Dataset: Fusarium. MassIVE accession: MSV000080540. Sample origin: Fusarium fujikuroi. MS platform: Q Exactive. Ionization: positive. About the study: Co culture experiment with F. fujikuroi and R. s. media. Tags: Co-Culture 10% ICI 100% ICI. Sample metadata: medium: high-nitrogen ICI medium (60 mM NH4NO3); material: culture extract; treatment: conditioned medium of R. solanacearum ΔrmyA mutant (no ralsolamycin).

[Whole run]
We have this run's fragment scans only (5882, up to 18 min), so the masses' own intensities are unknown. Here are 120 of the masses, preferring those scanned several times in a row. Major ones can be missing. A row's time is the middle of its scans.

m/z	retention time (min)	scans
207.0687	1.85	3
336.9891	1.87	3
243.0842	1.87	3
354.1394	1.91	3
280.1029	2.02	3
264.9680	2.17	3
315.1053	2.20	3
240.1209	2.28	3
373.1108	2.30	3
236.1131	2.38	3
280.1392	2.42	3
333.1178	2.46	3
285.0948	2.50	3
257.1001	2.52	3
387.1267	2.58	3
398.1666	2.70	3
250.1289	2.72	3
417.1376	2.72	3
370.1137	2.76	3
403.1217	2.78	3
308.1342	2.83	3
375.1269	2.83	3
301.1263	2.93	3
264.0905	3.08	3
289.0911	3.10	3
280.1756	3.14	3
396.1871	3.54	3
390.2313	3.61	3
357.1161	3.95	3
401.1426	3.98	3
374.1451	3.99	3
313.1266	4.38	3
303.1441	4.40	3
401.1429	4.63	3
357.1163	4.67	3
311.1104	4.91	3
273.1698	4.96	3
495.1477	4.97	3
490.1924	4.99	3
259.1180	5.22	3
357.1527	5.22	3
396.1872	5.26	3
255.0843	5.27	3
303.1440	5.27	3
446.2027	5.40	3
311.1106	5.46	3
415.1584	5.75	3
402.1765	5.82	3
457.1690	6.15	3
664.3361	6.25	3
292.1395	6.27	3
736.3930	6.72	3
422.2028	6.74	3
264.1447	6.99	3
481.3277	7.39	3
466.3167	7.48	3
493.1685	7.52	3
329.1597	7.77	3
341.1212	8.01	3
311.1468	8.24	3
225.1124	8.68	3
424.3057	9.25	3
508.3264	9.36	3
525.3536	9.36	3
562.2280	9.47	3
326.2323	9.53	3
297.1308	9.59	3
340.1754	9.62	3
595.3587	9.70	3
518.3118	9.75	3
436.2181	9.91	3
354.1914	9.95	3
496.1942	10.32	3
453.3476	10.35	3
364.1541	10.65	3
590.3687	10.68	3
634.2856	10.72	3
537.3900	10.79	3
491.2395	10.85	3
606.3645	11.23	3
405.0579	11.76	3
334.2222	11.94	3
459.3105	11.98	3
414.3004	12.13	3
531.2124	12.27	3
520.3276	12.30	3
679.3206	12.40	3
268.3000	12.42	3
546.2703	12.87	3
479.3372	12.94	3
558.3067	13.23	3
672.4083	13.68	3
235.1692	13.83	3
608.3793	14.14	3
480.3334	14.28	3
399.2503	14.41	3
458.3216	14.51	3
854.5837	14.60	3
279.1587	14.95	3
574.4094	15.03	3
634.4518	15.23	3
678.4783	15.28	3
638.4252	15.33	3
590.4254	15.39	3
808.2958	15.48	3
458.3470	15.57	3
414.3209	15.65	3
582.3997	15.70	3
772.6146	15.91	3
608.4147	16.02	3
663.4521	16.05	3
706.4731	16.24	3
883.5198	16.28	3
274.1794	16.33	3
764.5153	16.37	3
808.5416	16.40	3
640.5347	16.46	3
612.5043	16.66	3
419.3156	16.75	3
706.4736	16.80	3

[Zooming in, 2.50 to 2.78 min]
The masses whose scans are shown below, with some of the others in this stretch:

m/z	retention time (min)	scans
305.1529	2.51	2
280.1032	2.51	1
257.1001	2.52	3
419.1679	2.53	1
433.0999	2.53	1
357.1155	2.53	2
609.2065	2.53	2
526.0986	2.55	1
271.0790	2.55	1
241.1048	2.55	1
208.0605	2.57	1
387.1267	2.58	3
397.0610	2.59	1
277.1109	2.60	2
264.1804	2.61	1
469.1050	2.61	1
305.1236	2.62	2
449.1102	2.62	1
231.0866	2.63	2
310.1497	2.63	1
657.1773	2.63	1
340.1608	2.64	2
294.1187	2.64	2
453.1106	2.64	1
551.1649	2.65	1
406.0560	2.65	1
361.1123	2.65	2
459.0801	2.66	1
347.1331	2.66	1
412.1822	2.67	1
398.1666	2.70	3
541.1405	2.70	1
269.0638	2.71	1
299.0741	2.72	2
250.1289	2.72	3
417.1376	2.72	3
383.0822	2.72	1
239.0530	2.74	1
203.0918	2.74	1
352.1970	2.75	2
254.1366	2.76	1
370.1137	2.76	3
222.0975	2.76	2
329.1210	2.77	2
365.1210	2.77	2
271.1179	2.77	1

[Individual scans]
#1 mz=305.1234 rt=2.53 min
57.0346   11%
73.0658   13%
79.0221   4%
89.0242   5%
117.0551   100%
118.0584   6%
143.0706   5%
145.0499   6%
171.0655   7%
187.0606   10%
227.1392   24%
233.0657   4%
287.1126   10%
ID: The ion is best explained as C13H21O8+.
Peak formulas, by exact mass:
- 57.0346 C3H5O+
- 73.0658 C4H9O+
- 89.0242 C3H5O3+
- 117.0551 C5H9O3+ (C8H12O5 lost)
- 145.0499 C6H9O4+ (C7H12O4 lost)
- 171.0655 C8H11O4+ (C5H10O4 lost)
- 187.0606 C8H11O5+ (C5H10O3 lost)
- 233.0657 C9H13O7+ (C4H8O lost)
- 287.1126 C13H19O7+ (H2O lost)

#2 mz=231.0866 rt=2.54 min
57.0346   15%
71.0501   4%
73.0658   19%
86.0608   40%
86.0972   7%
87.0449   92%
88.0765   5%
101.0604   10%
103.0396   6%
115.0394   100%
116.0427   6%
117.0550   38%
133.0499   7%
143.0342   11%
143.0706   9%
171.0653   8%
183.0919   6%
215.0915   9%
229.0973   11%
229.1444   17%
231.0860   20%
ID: Best ion formula, uncertain: C10H15O6+. This ion alone may not settle the call. Estimated probability 0.51.
Peak formulas, by exact mass:
- 57.0346 C3H5O+ (C7H10O5 lost)
- 71.0501 C4H7O+ (C6H8O5 lost)
- 73.0658 C4H9O+ (C6H6O5 lost)
- 87.0449 C4H7O2+ (C6H8O4 lost)
- 101.0604 C5H9O2+ (C5H6O4 lost)
- 103.0396 C4H7O3+ (C6H8O3 lost)
- 115.0394 C5H7O3+ (C5H8O3 lost)
- 117.0550 C5H9O3+ (C5H6O3 lost)
- 133.0499 C5H9O4+ (C5H6O2 lost)
- 143.0342 C6H7O4+ (C4H8O2 lost)
- 171.0653 C8H11O4+ (C2H4O2 lost)
- 231.0860 precursor

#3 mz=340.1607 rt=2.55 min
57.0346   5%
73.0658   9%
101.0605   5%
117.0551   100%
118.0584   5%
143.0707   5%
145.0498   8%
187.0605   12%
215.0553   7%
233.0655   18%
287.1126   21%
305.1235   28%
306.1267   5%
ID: Best ion formula, uncertain: C13H26NO9+. This ion alone may not settle the call. Estimated probability 0.57.
Peak formulas, by exact mass:
- 57.0346 C3H5O+
- 73.0658 C4H9O+
- 101.0605 C5H9O2+
- 117.0551 C5H9O3+
- 145.0498 C6H9O4+ (C7H17NO5 lost)
- 187.0605 C8H11O5+
- 287.1126 C13H19O7+ (2 H2O + NH3 lost)
- 305.1235 C13H21O8+ (H2O + NH3 lost)

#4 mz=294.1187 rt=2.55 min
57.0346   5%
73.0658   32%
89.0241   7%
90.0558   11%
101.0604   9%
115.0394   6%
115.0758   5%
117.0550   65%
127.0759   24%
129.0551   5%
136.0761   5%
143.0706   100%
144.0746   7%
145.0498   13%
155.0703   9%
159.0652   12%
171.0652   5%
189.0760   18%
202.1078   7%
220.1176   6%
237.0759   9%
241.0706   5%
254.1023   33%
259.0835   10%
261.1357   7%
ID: C11H20NO8+; most likely C11H16O8 as [M+NH4]+. No structure assigned. Estimated probability 0.73.
Peak formulas, by exact mass:
- 57.0346 C3H5O+
- 73.0658 C4H9O+
- 89.0241 C3H5O3+
- 101.0604 C5H9O2+ (C6H11NO6 lost)
- 115.0394 C5H7O3+ (C6H13NO5 lost)
- 115.0758 C6H11O2+ (C5H9NO6 lost)
- 117.0550 C5H9O3+ (C6H11NO5 lost)
- 127.0759 C7H11O2+ (C4H9NO6 lost)
- 129.0551 C6H9O3+ (C5H11NO5 lost)
- 145.0498 C6H9O4+ (C5H11NO4 lost)
- 155.0703 C8H11O3+ (C3H9NO5 lost)
- 159.0652 C7H11O4+ (C4H9NO4 lost)
- 171.0652 C8H11O4+ (C3H9NO4 lost)
- 189.0760 C8H13O5+ (C3H7NO3 lost)
- 202.1078 C9H16NO4+ (C2H4O4 lost)
- 220.1176 C9H18NO5+ (C2H2O3 lost)
- 241.0706 C11H13O6+ (2 H2O + NH3 lost)
- 259.0835 C11H15O7+ (H2O + NH3 lost)

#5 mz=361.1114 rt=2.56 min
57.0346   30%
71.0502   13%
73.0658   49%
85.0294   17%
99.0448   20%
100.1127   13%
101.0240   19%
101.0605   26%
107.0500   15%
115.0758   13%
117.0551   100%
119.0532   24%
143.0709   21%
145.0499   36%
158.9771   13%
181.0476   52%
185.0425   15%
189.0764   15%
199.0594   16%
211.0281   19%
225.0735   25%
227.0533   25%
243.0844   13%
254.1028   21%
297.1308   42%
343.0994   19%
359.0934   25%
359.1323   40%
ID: Best ion formula, uncertain: C13H22NaO10+. A better scan would help confirm this. Estimated probability 0.77.
Peak formulas, by exact mass:
- 57.0346 C3H5O+
- 71.0502 C4H7O+
- 73.0658 C4H9O+
- 85.0294 C4H5O2+
- 99.0448 C5H7O2+
- 101.0240 C4H5O3+
- 101.0605 C5H9O2+
- 107.0500 C7H7O+
- 115.0758 C6H11O2+
- 117.0551 C5H9O3+
- 145.0499 C6H9O4+
- 181.0476 C7H10NaO4+ (C6H12O6 lost)
- 185.0425 C6H10NaO5+ (C7H12O5 lost)
- 189.0764 C8H13O5+ (C5H9NaO5 lost)
- 199.0594 C7H12NaO5+ (C6H10O5 lost)
- 225.0735 C9H14NaO5+ (C4H8O5 lost)
- 227.0533 C8H12NaO6+ (C5H10O4 lost)
- 243.0844 C9H16NaO6+ (C4H6O4 lost)
- 343.0994 C13H20NaO9+ (H2O lost)

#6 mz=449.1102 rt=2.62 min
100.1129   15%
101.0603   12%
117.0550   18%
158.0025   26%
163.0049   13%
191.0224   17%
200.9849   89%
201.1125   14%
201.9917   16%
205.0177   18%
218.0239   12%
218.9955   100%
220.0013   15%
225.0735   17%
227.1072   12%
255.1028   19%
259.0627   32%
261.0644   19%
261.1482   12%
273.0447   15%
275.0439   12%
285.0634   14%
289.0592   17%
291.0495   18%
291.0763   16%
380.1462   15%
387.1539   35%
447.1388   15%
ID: Small ions: 117.0550 C5H9O3+, 100.1129 C6H14N+.

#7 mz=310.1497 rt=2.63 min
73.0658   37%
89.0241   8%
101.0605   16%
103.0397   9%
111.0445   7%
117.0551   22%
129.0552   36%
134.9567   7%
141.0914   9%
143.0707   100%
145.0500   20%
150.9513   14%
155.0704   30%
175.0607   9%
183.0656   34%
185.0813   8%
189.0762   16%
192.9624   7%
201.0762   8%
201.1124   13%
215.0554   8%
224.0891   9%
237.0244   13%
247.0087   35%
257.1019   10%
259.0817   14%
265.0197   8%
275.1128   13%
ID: C12H24NO8+; most likely C12H20O8 as [M+NH4]+. No structure assigned. Estimated probability 0.82.
Peak formulas, by exact mass:
- 73.0658 C4H9O+
- 89.0241 C3H5O3+
- 101.0605 C5H9O2+
- 103.0397 C4H7O3+
- 111.0445 C6H7O2+
- 117.0551 C5H9O3+ (C7H15NO5 lost)
- 129.0552 C6H9O3+ (C6H15NO5 lost)
- 141.0914 C8H13O2+ (C4H11NO6 lost)
- 145.0500 C6H9O4+ (C6H15NO4 lost)
- 155.0704 C8H11O3+
- 175.0607 C7H11O5+ (C5H13NO3 lost)
- 183.0656 C9H11O4+
- 185.0813 C9H13O4+
- 189.0762 C8H13O5+ (C4H11NO3 lost)
- 201.0762 C9H13O5+
- 201.1124 C10H17O4+ (C2H7NO4 lost)
- 215.0554 C9H11O6+
- 257.1019 C12H17O6+ (2 H2O + NH3 lost)
- 275.1128 C12H19O7+ (H2O + NH3 lost)

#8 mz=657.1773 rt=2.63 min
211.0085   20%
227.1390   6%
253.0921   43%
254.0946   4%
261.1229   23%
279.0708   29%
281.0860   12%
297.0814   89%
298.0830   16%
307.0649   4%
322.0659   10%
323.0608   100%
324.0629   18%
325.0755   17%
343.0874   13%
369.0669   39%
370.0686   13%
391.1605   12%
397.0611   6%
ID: Tentative formulas, best first: C27H33N2O17+, score 0.08.

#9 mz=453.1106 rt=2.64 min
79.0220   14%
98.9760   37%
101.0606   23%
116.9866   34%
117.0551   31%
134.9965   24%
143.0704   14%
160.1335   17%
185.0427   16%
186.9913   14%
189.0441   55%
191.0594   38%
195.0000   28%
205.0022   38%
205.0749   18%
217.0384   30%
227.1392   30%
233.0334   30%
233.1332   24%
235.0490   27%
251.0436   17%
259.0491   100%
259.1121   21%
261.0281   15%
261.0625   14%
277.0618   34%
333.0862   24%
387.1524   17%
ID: Small ions: 117.0551 C5H9O3+, 101.0606 C5H9O2+.

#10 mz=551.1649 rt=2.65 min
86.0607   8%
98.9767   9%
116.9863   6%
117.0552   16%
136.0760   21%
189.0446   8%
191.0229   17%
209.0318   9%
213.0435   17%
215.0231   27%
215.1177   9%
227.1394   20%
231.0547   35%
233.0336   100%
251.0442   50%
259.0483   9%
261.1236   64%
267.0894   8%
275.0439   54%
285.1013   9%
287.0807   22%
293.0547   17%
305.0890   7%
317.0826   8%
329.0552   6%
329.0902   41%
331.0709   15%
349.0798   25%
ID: Small ions: 117.0552 C5H9O3+, 86.0607 C4H8NO+.

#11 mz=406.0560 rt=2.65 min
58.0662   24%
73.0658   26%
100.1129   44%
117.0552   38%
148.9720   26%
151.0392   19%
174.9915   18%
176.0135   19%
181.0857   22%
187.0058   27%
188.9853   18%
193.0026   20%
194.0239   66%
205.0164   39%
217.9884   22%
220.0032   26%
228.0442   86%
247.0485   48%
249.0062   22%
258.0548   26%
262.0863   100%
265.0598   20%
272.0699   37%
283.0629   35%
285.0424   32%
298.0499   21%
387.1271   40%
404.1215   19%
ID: Small ions: 117.0552 C5H9O3+, 100.1129 C6H14N+, 73.0658 C4H9O+, 58.0662 C3H8N+. Tentative formulas, best first: C13H16N3O10S+, score 0.09.

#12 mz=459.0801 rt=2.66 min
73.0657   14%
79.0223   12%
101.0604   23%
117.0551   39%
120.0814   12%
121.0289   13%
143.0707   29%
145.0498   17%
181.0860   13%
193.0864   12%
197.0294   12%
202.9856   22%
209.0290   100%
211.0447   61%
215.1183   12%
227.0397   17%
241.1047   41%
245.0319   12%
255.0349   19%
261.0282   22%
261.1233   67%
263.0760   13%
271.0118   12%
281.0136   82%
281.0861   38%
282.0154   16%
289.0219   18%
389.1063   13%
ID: Small ions: 120.0814 C8H10N+, 117.0551 C5H9O3+, 101.0604 C5H9O2+, 73.0657 C4H9O+.

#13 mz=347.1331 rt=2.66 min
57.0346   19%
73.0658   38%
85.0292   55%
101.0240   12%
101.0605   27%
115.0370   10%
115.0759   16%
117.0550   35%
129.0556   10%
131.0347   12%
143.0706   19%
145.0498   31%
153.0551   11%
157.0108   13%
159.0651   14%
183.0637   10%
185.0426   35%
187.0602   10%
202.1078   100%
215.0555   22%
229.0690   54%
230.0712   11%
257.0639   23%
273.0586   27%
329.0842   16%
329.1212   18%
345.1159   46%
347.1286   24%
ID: C15H23O9+; most likely C15H22O9 as [M+H]+. No structure assigned.

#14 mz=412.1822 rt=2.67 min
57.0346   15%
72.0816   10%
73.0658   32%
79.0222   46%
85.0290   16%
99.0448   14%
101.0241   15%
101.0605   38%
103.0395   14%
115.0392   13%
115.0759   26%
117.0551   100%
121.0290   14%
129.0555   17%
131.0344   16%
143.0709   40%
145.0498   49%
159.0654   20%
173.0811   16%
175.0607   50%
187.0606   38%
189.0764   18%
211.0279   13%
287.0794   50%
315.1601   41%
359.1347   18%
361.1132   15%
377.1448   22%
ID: Best ion formula, uncertain: C16H30NO11+. Estimated probability 0.53.
Peak formulas, by exact mass:
- 57.0346 C3H5O+
- 73.0658 C4H9O+
- 85.0290 C4H5O2+
- 99.0448 C5H7O2+
- 101.0241 C4H5O3+
- 101.0605 C5H9O2+
- 103.0395 C4H7O3+
- 115.0392 C5H7O3+
- 115.0759 C6H11O2+
- 117.0551 C5H9O3+
- 121.0290 C7H5O2+
- 129.0555 C6H9O3+
- 131.0344 C5H7O4+
- 145.0498 C6H9O4+
- 159.0654 C7H11O4+
- 173.0811 C8H13O4+
- 175.0607 C7H11O5+
- 187.0606 C8H11O5+
- 189.0764 C8H13O5+
- 359.1347 C16H23O9+ (2 H2O + NH3 lost)
- 377.1448 C16H25O10+ (H2O + NH3 lost)

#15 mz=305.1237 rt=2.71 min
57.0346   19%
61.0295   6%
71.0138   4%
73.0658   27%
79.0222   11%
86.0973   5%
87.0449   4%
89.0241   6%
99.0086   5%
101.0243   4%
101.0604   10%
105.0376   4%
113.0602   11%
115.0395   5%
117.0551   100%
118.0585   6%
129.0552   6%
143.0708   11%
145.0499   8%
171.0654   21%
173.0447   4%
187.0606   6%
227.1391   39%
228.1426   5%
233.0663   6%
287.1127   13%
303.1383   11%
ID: Small ions: 117.0551 C5H9O3+, 115.0395 C5H7O3+, 89.0241 C3H5O3+, 73.0658 C4H9O+, 61.0295 C2H5O2+, 57.0346 C3H5O+.

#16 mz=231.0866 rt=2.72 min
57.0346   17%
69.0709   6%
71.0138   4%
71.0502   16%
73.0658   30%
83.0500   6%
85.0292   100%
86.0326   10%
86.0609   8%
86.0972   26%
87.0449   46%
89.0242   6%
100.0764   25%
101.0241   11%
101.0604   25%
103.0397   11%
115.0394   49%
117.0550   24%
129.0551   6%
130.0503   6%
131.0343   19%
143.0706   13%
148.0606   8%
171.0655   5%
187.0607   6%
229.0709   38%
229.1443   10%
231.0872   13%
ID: Precursor loses C6H10O4 to 85.0292. Small ions: 117.0550 C5H9O3+, 115.0394 C5H7O3+, 103.0397 C4H7O3+, 101.0604 C5H9O2+, 101.0241 C4H5O3+, 100.0764 C5H10NO+, 89.0242 C3H5O3+, 87.0449 C4H7O2+, 86.0609 C4H8NO+, 85.0292 C4H5O2+, 83.0500 C5H7O+, 73.0658 C4H9O+, 71.0502 C4H7O+, 69.0709 C5H9+, 57.0346 C3H5O+.

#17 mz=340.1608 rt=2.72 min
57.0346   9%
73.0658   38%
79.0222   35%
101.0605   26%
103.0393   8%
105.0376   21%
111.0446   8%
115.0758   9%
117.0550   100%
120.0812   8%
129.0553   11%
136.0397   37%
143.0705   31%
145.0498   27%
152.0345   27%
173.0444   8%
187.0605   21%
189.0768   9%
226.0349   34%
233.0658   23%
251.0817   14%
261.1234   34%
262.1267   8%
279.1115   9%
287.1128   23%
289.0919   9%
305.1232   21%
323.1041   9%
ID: Small ions: 120.0812 C8H10N+, 117.0550 C5H9O3+, 103.0393 C4H7O3+, 101.0605 C5H9O2+, 73.0658 C4H9O+, 57.0346 C3H5O+.

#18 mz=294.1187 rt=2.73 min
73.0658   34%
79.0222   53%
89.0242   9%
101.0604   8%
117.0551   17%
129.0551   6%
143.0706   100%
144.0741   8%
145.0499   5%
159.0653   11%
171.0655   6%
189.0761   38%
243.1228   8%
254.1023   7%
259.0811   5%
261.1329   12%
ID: C11H20NO8+; most likely C11H16O8 as [M+NH4]+. No structure assigned. Estimated probability 0.75.
Peak formulas, by exact mass:
- 73.0658 C4H9O+
- 89.0242 C3H5O3+
- 101.0604 C5H9O2+ (C6H11NO6 lost)
- 117.0551 C5H9O3+ (C6H11NO5 lost)
- 129.0551 C6H9O3+ (C5H11NO5 lost)
- 145.0499 C6H9O4+ (C5H11NO4 lost)
- 159.0653 C7H11O4+ (C4H9NO4 lost)
- 171.0655 C8H11O4+ (C3H9NO4 lost)
- 189.0761 C8H13O5+ (C3H7NO3 lost)
- 259.0811 C11H15O7+ (H2O + NH3 lost)

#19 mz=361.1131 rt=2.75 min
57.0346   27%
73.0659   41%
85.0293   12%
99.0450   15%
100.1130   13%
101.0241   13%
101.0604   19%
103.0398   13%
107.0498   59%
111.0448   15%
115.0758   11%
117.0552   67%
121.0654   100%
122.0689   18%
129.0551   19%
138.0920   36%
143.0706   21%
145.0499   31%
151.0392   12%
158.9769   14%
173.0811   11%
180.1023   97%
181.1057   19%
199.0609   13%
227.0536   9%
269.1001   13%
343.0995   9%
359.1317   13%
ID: Precursor loses C6H10O5 to 199.0609. Small ions: 117.0552 C5H9O3+, 111.0448 C6H7O2+, 103.0398 C4H7O3+, 101.0241 C4H5O3+, 100.1130 C6H14N+, 99.0450 C5H7O2+, 85.0293 C4H5O2+, 73.0659 C4H9O+, 57.0346 C3H5O+. Tentative formulas, best first: C16H17N4O6+, score 0.17.

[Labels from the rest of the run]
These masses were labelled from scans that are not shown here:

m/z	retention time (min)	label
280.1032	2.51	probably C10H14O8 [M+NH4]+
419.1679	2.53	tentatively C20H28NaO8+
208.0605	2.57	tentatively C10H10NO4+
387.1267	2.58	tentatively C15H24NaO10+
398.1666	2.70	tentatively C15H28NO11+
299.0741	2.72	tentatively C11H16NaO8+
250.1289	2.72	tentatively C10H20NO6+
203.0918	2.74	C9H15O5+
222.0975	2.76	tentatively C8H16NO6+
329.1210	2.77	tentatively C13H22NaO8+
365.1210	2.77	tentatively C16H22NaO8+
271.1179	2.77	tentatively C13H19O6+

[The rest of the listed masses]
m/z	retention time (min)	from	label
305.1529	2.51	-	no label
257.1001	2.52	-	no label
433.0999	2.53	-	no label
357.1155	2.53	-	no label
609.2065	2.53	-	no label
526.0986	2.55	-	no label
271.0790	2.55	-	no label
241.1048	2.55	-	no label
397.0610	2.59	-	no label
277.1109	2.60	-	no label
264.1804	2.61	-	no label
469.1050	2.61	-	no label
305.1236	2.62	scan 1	C13H21O8+
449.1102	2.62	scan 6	no label
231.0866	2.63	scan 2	tentatively C10H15O6+
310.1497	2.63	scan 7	probably C12H20O8 [M+NH4]+
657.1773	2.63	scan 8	no label
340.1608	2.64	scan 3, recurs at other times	tentatively C13H26NO9+ (perhaps background, or a peak's tail)
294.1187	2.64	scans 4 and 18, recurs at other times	probably C11H16O8 [M+NH4]+ (perhaps background, or a peak's tail)
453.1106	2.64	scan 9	no label
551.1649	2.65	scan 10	no label
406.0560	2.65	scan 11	no label
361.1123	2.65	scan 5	tentatively C13H22NaO10+
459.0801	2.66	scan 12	no label
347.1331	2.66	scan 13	probably C15H22O9 [M+H]+, in a PEG-type series, so probably a contaminant
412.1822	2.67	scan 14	tentatively C16H30NO11+
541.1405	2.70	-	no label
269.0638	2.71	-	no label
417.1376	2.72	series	probably an ethoxylated polymer, one of a series 44.026 Da apart in neutral mass
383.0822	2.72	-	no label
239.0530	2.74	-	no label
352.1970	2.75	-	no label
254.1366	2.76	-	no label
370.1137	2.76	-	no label